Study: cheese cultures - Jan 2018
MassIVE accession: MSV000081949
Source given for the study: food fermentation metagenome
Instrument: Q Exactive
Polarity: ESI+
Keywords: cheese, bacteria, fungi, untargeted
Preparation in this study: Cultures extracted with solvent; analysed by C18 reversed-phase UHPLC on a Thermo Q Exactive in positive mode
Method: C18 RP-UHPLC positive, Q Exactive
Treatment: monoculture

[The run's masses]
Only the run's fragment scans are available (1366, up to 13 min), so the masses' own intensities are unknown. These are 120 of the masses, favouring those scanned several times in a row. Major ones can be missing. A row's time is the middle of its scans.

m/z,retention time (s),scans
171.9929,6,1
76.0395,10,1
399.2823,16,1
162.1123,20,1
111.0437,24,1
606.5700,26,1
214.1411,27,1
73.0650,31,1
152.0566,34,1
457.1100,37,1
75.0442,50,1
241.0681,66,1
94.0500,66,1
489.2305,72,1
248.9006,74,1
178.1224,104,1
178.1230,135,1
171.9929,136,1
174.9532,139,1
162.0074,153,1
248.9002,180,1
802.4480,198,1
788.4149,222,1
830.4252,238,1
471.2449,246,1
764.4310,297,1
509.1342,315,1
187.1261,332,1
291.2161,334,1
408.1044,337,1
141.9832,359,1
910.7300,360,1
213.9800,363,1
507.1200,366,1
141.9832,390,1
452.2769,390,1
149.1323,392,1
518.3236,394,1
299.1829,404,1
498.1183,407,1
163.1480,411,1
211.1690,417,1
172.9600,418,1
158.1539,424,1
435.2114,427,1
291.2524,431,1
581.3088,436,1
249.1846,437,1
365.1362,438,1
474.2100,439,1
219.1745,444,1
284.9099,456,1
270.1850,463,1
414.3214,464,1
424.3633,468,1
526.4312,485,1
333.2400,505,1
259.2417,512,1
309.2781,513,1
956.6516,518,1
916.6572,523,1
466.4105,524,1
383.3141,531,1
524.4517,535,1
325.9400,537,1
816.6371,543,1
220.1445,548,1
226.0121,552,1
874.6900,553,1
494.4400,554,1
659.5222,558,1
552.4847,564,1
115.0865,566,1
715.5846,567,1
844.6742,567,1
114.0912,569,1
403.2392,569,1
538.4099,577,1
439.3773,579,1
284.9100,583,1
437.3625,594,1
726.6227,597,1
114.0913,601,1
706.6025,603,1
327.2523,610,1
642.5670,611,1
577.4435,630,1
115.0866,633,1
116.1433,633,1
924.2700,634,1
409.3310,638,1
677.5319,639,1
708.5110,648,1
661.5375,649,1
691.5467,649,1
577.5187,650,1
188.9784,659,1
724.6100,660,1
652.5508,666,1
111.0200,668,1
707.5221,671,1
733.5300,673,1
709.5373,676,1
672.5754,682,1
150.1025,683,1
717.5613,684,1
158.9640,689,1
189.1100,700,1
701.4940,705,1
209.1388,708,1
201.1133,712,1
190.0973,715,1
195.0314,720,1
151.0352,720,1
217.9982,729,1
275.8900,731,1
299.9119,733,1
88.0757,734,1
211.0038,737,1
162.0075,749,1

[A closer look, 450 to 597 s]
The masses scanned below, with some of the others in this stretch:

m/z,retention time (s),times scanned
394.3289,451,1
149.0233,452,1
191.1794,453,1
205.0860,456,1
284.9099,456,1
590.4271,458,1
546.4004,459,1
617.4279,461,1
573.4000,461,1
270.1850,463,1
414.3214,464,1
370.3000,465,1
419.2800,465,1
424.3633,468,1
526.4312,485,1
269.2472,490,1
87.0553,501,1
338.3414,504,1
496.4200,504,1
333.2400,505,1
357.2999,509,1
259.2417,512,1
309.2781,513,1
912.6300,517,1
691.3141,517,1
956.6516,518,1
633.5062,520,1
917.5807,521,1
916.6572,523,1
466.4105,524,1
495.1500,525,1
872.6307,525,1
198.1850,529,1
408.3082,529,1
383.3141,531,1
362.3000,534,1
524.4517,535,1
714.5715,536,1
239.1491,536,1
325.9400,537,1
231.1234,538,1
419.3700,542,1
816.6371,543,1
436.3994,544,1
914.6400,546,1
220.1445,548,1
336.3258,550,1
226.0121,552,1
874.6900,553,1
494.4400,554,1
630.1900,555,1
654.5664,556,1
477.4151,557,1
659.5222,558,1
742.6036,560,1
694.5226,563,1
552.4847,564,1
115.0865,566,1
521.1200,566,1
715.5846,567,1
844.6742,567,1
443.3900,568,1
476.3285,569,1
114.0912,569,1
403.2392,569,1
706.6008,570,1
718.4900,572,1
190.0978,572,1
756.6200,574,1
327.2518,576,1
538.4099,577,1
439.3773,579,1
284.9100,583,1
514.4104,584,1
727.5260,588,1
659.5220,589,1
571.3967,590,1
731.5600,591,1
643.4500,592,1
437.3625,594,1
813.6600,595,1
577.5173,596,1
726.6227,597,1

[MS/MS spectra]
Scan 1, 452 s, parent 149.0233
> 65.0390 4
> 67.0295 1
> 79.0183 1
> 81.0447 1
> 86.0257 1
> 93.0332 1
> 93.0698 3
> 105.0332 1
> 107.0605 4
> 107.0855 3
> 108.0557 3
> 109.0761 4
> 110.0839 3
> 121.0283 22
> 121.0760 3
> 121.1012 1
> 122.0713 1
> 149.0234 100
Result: Ion formula C8H5O3+; adduct and structure open. May be an in-source fragment. Estimated probability 1.00.
Peak assignments: 65.0390: C5H5+ loss of C3O3; 79.0183: C5H3O+ loss of C3H2O2; 93.0332: C6H5O+ loss of C2O2; 105.0332: C7H5O+ loss of CO2; 121.0283: C7H5O2+ loss of CO; 149.0234: C8H5O3+ (precursor)

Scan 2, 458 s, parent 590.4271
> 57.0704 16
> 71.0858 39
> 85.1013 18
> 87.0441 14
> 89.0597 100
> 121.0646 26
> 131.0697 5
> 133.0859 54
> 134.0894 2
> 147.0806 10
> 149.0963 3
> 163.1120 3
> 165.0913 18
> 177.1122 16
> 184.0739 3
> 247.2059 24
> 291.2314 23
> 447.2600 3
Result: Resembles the [M+NH4]+ spectrum of Nonoxynol-9 (CCCCCCCCCc1ccc(OCCOCCOCCOCCOCCOCCOCCOCCOCCO)cc1, m/z 634.4525); the precursor differs by -C2H4O. Ion C31H60NO9+, neutral C31H56O9. The link is tentative.
Peak assignments: 57.0704: C4H9+; 71.0858: C5H11+; 85.1013: C6H13+; 87.0441: C4H7O2+; 121.0646: C8H9O+; 131.0697: C6H11O3+; 147.0806: C10H11O+; 149.0963: C10H13O+; 163.1120: C11H15O+; 165.0913: C10H13O2+; 247.2059: C17H27O+; 291.2314: C19H31O2+; 447.2600: C22H39O9+

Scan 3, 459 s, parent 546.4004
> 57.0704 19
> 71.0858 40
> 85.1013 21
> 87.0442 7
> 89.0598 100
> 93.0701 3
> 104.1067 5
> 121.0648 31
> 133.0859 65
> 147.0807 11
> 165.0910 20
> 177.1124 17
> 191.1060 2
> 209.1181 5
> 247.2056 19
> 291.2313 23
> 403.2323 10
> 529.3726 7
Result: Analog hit: Nonoxynol-9 | CCCCCCCCCc1ccc(OCCOCCOCCOCCOCCOCCOCCOCCOCCO)cc1 | [M+NH4]+ | delta -88.0524 | -C4H8O2. Likely C29H52O8, observed as [M+NH4]+.
Peak assignments: 57.0704: C4H9+; 71.0858: C5H11+; 85.1013: C6H13+; 87.0442: C4H7O2+; 93.0701: C7H9+; 121.0648: C8H9O+; 147.0807: C10H11O+; 165.0910: C10H13O2+; 191.1060: C12H15O2+; 209.1181: C12H17O3+; 247.2056: C17H27O+; 291.2313: C19H31O2+; 403.2323: C20H35O8+; 529.3726: C29H53O8+ loss of NH3

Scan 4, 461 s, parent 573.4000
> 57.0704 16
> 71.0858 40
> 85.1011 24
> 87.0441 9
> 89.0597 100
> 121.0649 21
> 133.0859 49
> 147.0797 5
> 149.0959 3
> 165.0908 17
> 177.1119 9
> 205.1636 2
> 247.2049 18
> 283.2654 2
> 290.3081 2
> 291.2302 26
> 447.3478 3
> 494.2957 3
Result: Appears at about the same time as scan 2, and the two masses fit one molecule, C31H56O9, as [M+NH4]+ there and [M+H]+ here. [M+H]+ of C31H56O9; a weak lead is CCCCCCCCCc1ccc(OCCOCCOCCOCCOCCOCCOCCOCCO)cc1 or something close to it. Estimated probability 0.53. Likely class: Phenol ethers.
Structure candidates for C31H56O9 [M+H]+, most likely first: 0.36 CCCCCCCCCc1ccc(OCCOCCOCCOCCOCCOCCOCCOCCO)cc1; 0.04 CCCCCCC(C)(C)c1ccc(OCCOCCOCCOCCOCCOCCOCCOCCO)cc1; 0.03 CCCCC(CCCC)c1ccc(OCCOCCOCCOCCOCCOCCOCCOCCO)cc1; 0.57 not listed
Peak assignments: 57.0704: C4H9+; 71.0858: C5H11+; 85.1011: C6H13+; 87.0441: C4H7O2+; 121.0649: C8H9O+; 147.0797: C10H11O+; 165.0908: C10H13O2+; 247.2049: C17H27O+

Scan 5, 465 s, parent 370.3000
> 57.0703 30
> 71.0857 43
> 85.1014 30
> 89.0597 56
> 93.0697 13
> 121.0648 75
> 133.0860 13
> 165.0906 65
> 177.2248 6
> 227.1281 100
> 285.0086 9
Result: Small ions: 133.0860 C6H13O3+, 121.0648 C8H9O+, 93.0697 C7H9+, 89.0597 C4H9O2+, 85.1014 C6H13+, 71.0857 C5H11+, 57.0703 C4H9+.

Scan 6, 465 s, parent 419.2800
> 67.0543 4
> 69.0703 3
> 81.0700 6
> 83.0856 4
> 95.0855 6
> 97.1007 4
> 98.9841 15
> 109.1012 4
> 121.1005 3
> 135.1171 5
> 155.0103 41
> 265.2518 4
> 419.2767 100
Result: Small ions: 135.1171 C10H15+, 121.1005 C9H13+, 109.1012 C8H13+, 97.1007 C7H13+, 95.0855 C7H11+, 83.0856 C6H11+, 81.0700 C6H9+, 69.0703 C5H9+, 67.0543 C5H7+.

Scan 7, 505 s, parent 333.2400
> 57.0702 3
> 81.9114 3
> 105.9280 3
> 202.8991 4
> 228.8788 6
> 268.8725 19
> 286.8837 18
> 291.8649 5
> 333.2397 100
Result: Ion formula C19H34NaO3+; adduct and structure open. This ion alone may not settle the call.

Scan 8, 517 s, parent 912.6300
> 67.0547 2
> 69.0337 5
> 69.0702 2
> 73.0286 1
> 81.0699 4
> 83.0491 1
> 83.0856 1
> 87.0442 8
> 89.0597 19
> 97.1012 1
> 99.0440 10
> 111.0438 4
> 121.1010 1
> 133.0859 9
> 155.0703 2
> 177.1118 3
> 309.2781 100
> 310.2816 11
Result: Likely formula C46H86O16 ([M+NH4]+, ion C46H90NO16+). Estimated probability 0.81.
Peak assignments: 69.0337: C4H5O+; 87.0442: C4H7O2+; 89.0597: C4H9O2+; 99.0440: C5H7O2+; 133.0859: C6H13O3+; 309.2781: C20H37O2+

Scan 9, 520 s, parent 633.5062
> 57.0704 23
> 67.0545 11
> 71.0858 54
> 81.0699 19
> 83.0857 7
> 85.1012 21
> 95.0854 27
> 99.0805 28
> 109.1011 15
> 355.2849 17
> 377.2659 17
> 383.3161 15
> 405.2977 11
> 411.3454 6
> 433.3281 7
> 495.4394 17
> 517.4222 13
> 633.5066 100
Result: Likely formula C37H70O6 ([M+Na]+, ion C37H70NaO6+). Estimated probability 1.00. Likely class: Glycerolipids.
Peak assignments: 57.0704: C4H9+; 67.0545: C5H7+; 71.0858: C5H11+; 81.0699: C6H9+; 83.0857: C6H11+; 85.1012: C6H13+; 95.0854: C7H11+; 99.0805: C6H11O+; 109.1011: C8H13+; 355.2849: C21H39O4+; 377.2659: C21H38NaO4+; 383.3161: C23H43O4+; 405.2977: C23H42NaO4+; 433.3281: C25H46NaO4+; 517.4222: C31H58NaO4+; 633.5066: C37H70NaO6+ (precursor)

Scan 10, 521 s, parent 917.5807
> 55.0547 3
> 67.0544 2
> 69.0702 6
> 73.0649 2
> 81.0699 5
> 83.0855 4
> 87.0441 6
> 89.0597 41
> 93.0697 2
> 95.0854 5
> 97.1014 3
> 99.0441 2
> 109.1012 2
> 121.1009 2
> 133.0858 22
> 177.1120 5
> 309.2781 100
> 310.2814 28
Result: Likely formula C46H86O16 ([M+Na]+, ion C46H86NaO16+). This ion alone may not settle the call. Estimated probability 0.73.
Peak assignments: 69.0702: C5H9+; 81.0699: C6H9+; 87.0441: C4H7O2+; 89.0597: C4H9O2+; 95.0854: C7H11+; 133.0858: C6H13O3+; 177.1120: C8H17O4+; 309.2781: C20H37O2+

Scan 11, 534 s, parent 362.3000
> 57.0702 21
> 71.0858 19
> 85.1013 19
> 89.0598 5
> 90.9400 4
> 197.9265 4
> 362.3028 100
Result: Small ions: 89.0598 C4H9O2+, 85.1013 C6H13+, 71.0858 C5H11+, 57.0702 C4H9+. Candidate ion formulas, none certain: C18H40N3O4+, score 0.08.

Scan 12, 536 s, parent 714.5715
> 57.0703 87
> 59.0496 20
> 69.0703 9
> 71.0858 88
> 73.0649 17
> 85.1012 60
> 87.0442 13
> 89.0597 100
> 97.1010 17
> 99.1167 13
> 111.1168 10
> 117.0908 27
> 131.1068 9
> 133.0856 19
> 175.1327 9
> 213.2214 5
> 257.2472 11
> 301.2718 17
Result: Likely formula C37H76O11 ([M+NH4]+, ion C37H80NO11+). Estimated probability 0.95. Likely class: Organooxygen compounds.
Peak assignments: 57.0703: C4H9+; 59.0496: C3H7O+; 69.0703: C5H9+; 71.0858: C5H11+; 73.0649: C4H9O+; 85.1012: C6H13+; 87.0442: C4H7O2+; 97.1010: C7H13+; 99.1167: C7H15+; 111.1168: C8H15+; 117.0908: C6H13O2+; 131.1068: C7H15O2+; 175.1327: C9H19O3+; 213.2214: C14H29O+; 257.2472: C16H33O2+

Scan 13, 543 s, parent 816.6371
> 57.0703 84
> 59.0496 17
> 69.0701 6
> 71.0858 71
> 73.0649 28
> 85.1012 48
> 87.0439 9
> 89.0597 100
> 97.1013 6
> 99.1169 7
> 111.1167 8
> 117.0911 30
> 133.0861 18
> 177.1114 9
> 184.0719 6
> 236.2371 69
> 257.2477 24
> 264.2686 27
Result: Ion formula C42H90NO13+; adduct and structure open. Estimated probability 0.98. Likely class: Organooxygen compounds.
Peak assignments: 57.0703: C4H9+; 59.0496: C3H7O+; 69.0701: C5H9+; 71.0858: C5H11+; 73.0649: C4H9O+; 85.1012: C6H13+; 87.0439: C4H7O2+; 89.0597: C4H9O2+; 97.1013: C7H13+; 99.1169: C7H15+; 111.1167: C8H15+; 117.0911: C6H13O2+; 133.0861: C6H13O3+; 177.1114: C8H17O4+; 236.2371: C16H30N+; 257.2477: C16H33O2+; 264.2686: C18H34N+

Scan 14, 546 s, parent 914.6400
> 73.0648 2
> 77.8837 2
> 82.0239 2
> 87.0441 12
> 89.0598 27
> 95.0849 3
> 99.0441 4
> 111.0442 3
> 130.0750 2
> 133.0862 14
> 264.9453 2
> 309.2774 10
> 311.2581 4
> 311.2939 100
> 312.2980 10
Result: Best ion formula, uncertain: C44H93NNaO16+. This ion alone may not settle the call. Estimated probability 0.56.
Peak assignments: 87.0441: C4H7O2+; 89.0598: C4H9O2+; 133.0862: C6H13O3+; 311.2939: C20H39O2+

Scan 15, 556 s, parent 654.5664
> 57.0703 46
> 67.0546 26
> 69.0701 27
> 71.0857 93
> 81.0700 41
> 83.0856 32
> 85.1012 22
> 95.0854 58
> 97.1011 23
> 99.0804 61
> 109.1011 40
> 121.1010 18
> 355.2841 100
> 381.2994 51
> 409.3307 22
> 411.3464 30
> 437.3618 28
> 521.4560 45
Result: [M+NH4]+ of TG 36:1, C39H72O6 (rule-based lipid annotation).
Peak assignments: 57.0703: C4H9+; 67.0546: C5H7+; 69.0701: C5H9+; 71.0857: C5H11+; 81.0700: C6H9+; 83.0856: C6H11+; 85.1012: C6H13+; 95.0854: C7H11+; 97.1011: C7H13+; 99.0804: C6H11O+; 109.1011: C8H13+; 121.1010: C9H13+; 355.2841: C21H39O4+; 381.2994: C23H41O4+; 409.3307: C25H45O4+; 411.3464: C25H47O4+; 437.3618: C27H49O4+; 521.4560: C33H61O4+

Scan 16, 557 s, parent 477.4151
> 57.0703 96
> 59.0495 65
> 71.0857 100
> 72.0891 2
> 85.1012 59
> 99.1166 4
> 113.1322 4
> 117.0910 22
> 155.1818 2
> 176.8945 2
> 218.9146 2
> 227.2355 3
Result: Ion formula C27H57O6+; adduct and structure open. Estimated probability 0.97. Likely class: Organooxygen compounds.
Peak assignments: 57.0703: C4H9+; 59.0495: C3H7O+; 71.0857: C5H11+; 85.1012: C6H13+; 99.1166: C7H15+; 113.1322: C8H17+; 117.0910: C6H13O2+

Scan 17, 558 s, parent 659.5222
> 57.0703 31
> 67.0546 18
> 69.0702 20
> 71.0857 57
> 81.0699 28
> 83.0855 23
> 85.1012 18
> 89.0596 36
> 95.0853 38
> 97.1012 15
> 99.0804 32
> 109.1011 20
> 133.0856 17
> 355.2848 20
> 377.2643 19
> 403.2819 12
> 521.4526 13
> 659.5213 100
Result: Comes out with scan 15, and together they fit one molecule, C39H72O6, as [M+NH4]+ there and [M+Na]+ here. That would make the ion C39H72NaO6+.
Peak assignments: 57.0703: C4H9+; 67.0546: C5H7+; 69.0702: C5H9+; 71.0857: C5H11+; 81.0699: C6H9+; 83.0855: C6H11+; 85.1012: C6H13+; 95.0853: C7H11+; 97.1012: C7H13+; 99.0804: C6H11O+; 109.1011: C8H13+; 355.2848: C21H39O4+; 403.2819: C23H40NaO4+; 521.4526: C31H62NaO4+; 659.5213: C39H72NaO6+ (precursor)

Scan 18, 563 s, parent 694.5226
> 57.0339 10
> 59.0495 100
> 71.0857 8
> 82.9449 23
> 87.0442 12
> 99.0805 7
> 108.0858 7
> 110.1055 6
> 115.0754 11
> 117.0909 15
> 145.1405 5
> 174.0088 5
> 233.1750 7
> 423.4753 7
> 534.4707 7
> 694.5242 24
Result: Small ions: 117.0909 C6H13O2+, 115.0754 C6H11O2+, 99.0805 C6H11O+, 87.0442 C4H7O2+, 71.0857 C5H11+, 59.0495 C3H7O+, 57.0339 C3H5O+. Candidate ion formulas, none certain: C38H73NNaO8+, score 0.41.

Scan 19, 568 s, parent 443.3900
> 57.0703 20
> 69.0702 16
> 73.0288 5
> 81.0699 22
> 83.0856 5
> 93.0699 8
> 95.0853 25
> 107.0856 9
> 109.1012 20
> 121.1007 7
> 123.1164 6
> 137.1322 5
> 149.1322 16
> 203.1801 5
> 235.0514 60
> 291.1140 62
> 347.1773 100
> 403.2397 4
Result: Small ions: 149.1322 C11H17+, 123.1164 C9H15+, 121.1007 C9H13+, 109.1012 C8H13+, 107.0856 C8H11+, 95.0853 C7H11+, 93.0699 C7H9+, 81.0699 C6H9+, 69.0702 C5H9+, 57.0703 C4H9+.

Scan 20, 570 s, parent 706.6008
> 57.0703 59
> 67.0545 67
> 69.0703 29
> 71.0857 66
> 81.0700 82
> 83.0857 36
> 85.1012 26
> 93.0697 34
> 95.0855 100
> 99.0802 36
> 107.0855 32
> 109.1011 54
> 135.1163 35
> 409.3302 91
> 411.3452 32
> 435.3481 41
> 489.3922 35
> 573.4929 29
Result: triacylglycerol; TG 40:3; C43H76O6; [M+NH4]+. Sum composition; the individual chains are not resolved.
Peak assignments: 57.0703: C4H9+; 67.0545: C5H7+; 69.0703: C5H9+; 71.0857: C5H11+; 81.0700: C6H9+; 83.0857: C6H11+; 85.1012: C6H13+; 93.0697: C7H9+; 95.0855: C7H11+; 99.0802: C6H11O+; 107.0855: C8H11+; 109.1011: C8H13+; 135.1163: C10H15+; 409.3302: C25H45O4+; 411.3452: C25H47O4+; 435.3481: C27H47O4+; 489.3922: C31H53O4+

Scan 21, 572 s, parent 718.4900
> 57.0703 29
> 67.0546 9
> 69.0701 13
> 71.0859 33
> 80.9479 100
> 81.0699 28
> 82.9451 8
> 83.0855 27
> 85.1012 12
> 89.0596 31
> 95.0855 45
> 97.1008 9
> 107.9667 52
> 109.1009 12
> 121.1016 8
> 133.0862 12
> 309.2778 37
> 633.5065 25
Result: Small ions: 133.0862 C6H13O3+, 121.1016 C9H13+, 109.1009 C8H13+, 97.1008 C7H13+, 95.0855 C7H11+, 89.0596 C4H9O2+, 85.1012 C6H13+, 83.0855 C6H11+, 81.0699 C6H9+, 71.0859 C5H11+, 69.0701 C5H9+, 67.0546 C5H7+, 57.0703 C4H9+.

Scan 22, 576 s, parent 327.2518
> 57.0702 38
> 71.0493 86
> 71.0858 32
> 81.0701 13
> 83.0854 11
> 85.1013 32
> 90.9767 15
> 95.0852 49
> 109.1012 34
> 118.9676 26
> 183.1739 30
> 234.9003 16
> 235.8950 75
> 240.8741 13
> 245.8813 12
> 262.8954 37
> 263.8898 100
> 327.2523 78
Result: Ion formula C19H35O4+; adduct and structure open. May be an in-source fragment. Estimated probability 0.91.
Peak assignments: 57.0702: C4H9+; 71.0493: C4H7O+; 71.0858: C5H11+; 81.0701: C6H9+; 83.0854: C6H11+; 85.1013: C6H13+; 95.0852: C7H11+; 109.1012: C8H13+; 183.1739: C12H23O+; 327.2523: C19H35O4+ (precursor)

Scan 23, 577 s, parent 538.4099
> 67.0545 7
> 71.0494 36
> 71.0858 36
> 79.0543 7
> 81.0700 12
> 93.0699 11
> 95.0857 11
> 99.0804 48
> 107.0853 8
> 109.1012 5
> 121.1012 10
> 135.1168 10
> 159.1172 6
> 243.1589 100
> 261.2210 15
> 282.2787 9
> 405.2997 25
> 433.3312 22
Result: Ion formula C31H56NO6+; adduct and structure open. Estimated probability 1.00. Likely class: Glycerolipids.
Peak assignments: 67.0545: C5H7+; 71.0494: C4H7O+; 71.0858: C5H11+; 79.0543: C6H7+; 81.0700: C6H9+; 93.0699: C7H9+; 95.0857: C7H11+; 99.0804: C6H11O+; 107.0853: C8H11+; 109.1012: C8H13+; 121.1012: C9H13+; 135.1168: C10H15+; 159.1172: C12H15+; 243.1589: C13H23O4+; 261.2210: C18H29O+; 282.2787: C18H36NO+; 405.2997: C25H41O4+; 433.3312: C27H45O4+

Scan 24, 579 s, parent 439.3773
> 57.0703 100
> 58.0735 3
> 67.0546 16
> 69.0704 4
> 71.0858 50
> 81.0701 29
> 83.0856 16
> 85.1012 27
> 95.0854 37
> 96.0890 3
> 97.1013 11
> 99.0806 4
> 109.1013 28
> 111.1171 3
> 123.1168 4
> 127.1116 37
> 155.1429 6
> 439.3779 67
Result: Ion formula C27H51O4+; adduct and structure open. Estimated probability 0.98. Likely class: Glycerolipids. May be an in-source fragment.
Peak assignments: 57.0703: C4H9+; 67.0546: C5H7+; 71.0858: C5H11+; 81.0701: C6H9+; 83.0856: C6H11+; 85.1012: C6H13+; 95.0854: C7H11+; 97.1013: C7H13+; 99.0806: C6H11O+; 109.1013: C8H13+; 127.1116: C8H15O+; 155.1429: C10H19O+; 439.3779: C27H51O4+ (precursor)

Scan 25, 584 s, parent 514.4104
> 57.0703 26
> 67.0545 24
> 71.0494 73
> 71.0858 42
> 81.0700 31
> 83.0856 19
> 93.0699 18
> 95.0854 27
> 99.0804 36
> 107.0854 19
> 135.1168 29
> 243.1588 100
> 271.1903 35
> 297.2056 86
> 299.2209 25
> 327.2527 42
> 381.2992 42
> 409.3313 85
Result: Ion formula C29H56NO6+; adduct and structure open. Estimated probability 0.98. Likely class: Glycerolipids.
Peak assignments: 57.0703: C4H9+; 67.0545: C5H7+; 71.0494: C4H7O+; 71.0858: C5H11+; 81.0700: C6H9+; 83.0856: C6H11+; 93.0699: C7H9+; 95.0854: C7H11+; 99.0804: C6H11O+; 107.0854: C8H11+; 135.1168: C10H15+; 243.1588: C13H23O4+; 271.1903: C15H27O4+; 297.2056: C17H29O4+; 299.2209: C17H31O4+; 327.2527: C19H35O4+; 381.2992: C23H41O4+; 409.3313: C25H45O4+

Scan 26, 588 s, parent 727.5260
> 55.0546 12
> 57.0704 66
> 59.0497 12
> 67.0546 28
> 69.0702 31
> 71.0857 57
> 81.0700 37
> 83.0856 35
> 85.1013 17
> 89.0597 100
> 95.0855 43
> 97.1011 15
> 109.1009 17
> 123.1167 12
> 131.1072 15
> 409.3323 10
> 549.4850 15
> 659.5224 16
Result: Candidate ion formulas, none certain: C41H76O8P+, score 0.69. Top candidate: [M+H]+ of C41H75O8P. If C41H76O8P+: assigned ions: 409.3323 C25H45O4+, 131.1072 C7H15O2+, 123.1167 C9H15+, 109.1009 C8H13+, 97.1011 C7H13+, 95.0855 C7H11+, 85.1013 C6H13+, 83.0856 C6H11+, 81.0700 C6H9+, 71.0857 C5H11+, 69.0702 C5H9+, 67.0546 C5H7+, 59.0497 C3H7O+, 57.0704 C4H9+, 55.0546 C4H7+.

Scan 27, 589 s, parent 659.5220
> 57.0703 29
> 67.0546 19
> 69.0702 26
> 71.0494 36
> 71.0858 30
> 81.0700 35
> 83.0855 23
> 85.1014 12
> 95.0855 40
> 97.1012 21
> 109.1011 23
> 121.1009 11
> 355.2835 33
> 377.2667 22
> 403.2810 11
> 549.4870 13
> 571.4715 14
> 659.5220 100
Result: Ion formula C39H72NaO6+; adduct and structure open. Estimated probability 0.99. Likely class: Glycerolipids.
Peak assignments: 57.0703: C4H9+; 67.0546: C5H7+; 69.0702: C5H9+; 71.0494: C4H7O+; 71.0858: C5H11+; 81.0700: C6H9+; 83.0855: C6H11+; 85.1014: C6H13+; 95.0855: C7H11+; 97.1012: C7H13+; 109.1011: C8H13+; 121.1009: C9H13+; 355.2835: C21H39O4+; 377.2667: C21H38NaO4+; 403.2810: C23H40NaO4+; 659.5220: C39H72NaO6+ (precursor)

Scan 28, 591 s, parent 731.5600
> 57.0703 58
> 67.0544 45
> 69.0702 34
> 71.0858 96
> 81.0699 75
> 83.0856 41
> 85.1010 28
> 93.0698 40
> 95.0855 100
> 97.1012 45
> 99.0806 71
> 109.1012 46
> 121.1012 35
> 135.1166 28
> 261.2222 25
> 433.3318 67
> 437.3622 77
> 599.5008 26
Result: Best ion formula, uncertain: C43H80KO6+.
Peak assignments: 57.0703: C4H9+; 67.0544: C5H7+; 69.0702: C5H9+; 71.0858: C5H11+; 81.0699: C6H9+; 83.0856: C6H11+; 85.1010: C6H13+; 93.0698: C7H9+; 95.0855: C7H11+; 97.1012: C7H13+; 99.0806: C6H11O+; 109.1012: C8H13+; 121.1012: C9H13+; 135.1166: C10H15+; 261.2222: C18H29O+; 433.3318: C27H45O4+; 437.3622: C27H49O4+

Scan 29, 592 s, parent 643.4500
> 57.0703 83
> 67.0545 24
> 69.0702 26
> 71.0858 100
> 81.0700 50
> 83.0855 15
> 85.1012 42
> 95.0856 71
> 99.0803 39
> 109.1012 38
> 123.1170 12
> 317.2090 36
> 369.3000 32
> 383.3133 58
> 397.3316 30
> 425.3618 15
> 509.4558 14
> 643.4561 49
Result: Small ions: 123.1170 C9H15+, 109.1012 C8H13+, 99.0803 C6H11O+, 95.0856 C7H11+, 85.1012 C6H13+, 83.0855 C6H11+, 81.0700 C6H9+, 71.0858 C5H11+, 69.0702 C5H9+, 67.0545 C5H7+, 57.0703 C4H9+.

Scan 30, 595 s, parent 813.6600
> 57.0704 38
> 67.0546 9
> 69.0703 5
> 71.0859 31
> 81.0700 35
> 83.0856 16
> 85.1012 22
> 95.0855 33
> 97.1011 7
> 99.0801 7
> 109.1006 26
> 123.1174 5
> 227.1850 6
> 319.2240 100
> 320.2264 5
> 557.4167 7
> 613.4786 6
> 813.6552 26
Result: Small ions: 123.1174 C9H15+, 109.1006 C8H13+, 97.1011 C7H13+, 95.0855 C7H11+, 85.1012 C6H13+, 83.0856 C6H11+, 81.0700 C6H9+, 71.0859 C5H11+, 69.0703 C5H9+, 67.0546 C5H7+, 57.0704 C4H9+.

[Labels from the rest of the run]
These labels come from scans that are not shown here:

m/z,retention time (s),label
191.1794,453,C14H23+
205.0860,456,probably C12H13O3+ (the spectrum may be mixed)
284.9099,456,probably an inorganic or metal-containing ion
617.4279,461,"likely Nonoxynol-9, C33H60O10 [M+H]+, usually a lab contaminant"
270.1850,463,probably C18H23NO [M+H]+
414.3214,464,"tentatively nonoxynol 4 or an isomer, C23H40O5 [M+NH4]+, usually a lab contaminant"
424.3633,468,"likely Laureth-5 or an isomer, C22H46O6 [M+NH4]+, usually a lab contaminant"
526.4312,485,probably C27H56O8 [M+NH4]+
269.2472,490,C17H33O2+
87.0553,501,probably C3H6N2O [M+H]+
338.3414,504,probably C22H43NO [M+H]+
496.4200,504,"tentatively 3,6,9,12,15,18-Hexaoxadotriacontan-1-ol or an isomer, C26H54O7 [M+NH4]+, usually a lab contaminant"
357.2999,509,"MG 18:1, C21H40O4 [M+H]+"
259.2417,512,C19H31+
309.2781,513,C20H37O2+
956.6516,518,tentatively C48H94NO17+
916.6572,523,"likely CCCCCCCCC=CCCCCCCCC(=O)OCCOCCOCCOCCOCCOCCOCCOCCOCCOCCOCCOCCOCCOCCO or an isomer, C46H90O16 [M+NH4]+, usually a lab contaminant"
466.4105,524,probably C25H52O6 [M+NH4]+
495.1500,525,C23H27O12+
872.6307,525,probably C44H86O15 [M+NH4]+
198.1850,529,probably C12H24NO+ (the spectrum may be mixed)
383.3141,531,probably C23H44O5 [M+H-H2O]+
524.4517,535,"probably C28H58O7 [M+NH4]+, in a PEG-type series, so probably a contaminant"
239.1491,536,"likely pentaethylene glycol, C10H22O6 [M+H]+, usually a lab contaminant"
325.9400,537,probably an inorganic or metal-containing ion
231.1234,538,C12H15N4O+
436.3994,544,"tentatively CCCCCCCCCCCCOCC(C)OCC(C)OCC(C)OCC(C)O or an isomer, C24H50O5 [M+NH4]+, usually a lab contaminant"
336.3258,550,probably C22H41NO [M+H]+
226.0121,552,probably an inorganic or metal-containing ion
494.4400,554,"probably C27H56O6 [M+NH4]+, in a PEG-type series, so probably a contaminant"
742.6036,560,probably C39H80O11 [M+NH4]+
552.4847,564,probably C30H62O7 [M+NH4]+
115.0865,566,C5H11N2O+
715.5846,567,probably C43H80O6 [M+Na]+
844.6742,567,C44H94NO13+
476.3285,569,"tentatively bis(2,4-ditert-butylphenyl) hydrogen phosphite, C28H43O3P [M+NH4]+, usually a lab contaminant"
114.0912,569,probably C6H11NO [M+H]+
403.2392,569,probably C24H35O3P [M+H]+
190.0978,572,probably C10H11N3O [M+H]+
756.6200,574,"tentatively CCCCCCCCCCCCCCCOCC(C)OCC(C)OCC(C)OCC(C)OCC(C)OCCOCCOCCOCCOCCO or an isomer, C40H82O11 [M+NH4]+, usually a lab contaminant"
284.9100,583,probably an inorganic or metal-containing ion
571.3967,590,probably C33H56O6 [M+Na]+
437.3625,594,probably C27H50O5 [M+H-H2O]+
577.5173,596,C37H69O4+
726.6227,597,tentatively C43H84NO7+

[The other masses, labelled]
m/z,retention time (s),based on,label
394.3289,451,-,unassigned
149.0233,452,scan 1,C8H5O3+
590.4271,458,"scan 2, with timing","probably [M+NH4]+ of the molecule that gives 573.4000 (tentatively CCCCCCCCCc1ccc(OCCOCCOCCOCCOCCOCCOCCOCCO)cc1 or an isomer), usually a lab contaminant"
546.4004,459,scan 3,"probably C29H52O8 [M+NH4]+, in a PEG-type series, so probably a contaminant"
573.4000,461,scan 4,"tentatively CCCCCCCCCc1ccc(OCCOCCOCCOCCOCCOCCOCCOCCO)cc1 or an isomer, C31H56O9 [M+H]+, usually a lab contaminant"
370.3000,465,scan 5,unassigned
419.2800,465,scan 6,unassigned
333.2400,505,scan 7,probably C19H34NaO3+
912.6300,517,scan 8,probably C46H86O16 [M+NH4]+
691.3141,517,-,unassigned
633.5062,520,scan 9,probably C37H70O6 [M+Na]+
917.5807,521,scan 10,probably C46H86O16 [M+Na]+
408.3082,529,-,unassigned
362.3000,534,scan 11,unassigned
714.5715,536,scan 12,"probably C37H76O11 [M+NH4]+, in a PEG-type series, so probably a contaminant"
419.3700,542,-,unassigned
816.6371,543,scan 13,C42H90NO13+
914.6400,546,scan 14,tentatively C44H93NNaO16+
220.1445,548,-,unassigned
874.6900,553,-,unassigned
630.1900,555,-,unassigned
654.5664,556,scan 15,"TG 36:1, C39H72O6 [M+NH4]+"
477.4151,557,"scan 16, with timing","probably [M+H]+ of the molecule that gives 494.4400 (C27H56O6), in a PEG-type series, so probably a contaminant"
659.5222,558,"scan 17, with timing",probably [M+Na]+ of the molecule that gives 654.5664 (TG 36:1)
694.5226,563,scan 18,unassigned
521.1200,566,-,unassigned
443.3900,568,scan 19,unassigned
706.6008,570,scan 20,"TG 40:3, C43H76O6 [M+NH4]+"
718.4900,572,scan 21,unassigned
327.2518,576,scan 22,probably C19H35O4+
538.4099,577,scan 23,C31H56NO6+
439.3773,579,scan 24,C27H51O4+
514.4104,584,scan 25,C29H56NO6+
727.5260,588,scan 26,unassigned
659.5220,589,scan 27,C39H72NaO6+
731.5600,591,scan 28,tentatively C43H80KO6+
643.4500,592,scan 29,unassigned
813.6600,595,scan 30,unassigned

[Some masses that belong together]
- At 461 s, 2 masses probably come from one molecule, tentatively CCCCCCCCCc1ccc(OCCOCCOCCOCCOCCOCCOCCOCCO)cc1 or an isomer (C31H56O9), usually a lab contaminant: 573.4000 [M+H]+ and 590.4271 [M+NH4]+.
- At 554 s, 2 masses probably come from one molecule, C27H56O6, in a PEG-type series, so probably a contaminant: 494.4400 [M+NH4]+ and 477.4151 [M+H]+.
- At 556 s, 2 masses probably come from one molecule, TG 36:1 (C39H72O6): 654.5664 [M+NH4]+ and 659.5222 [M+Na]+.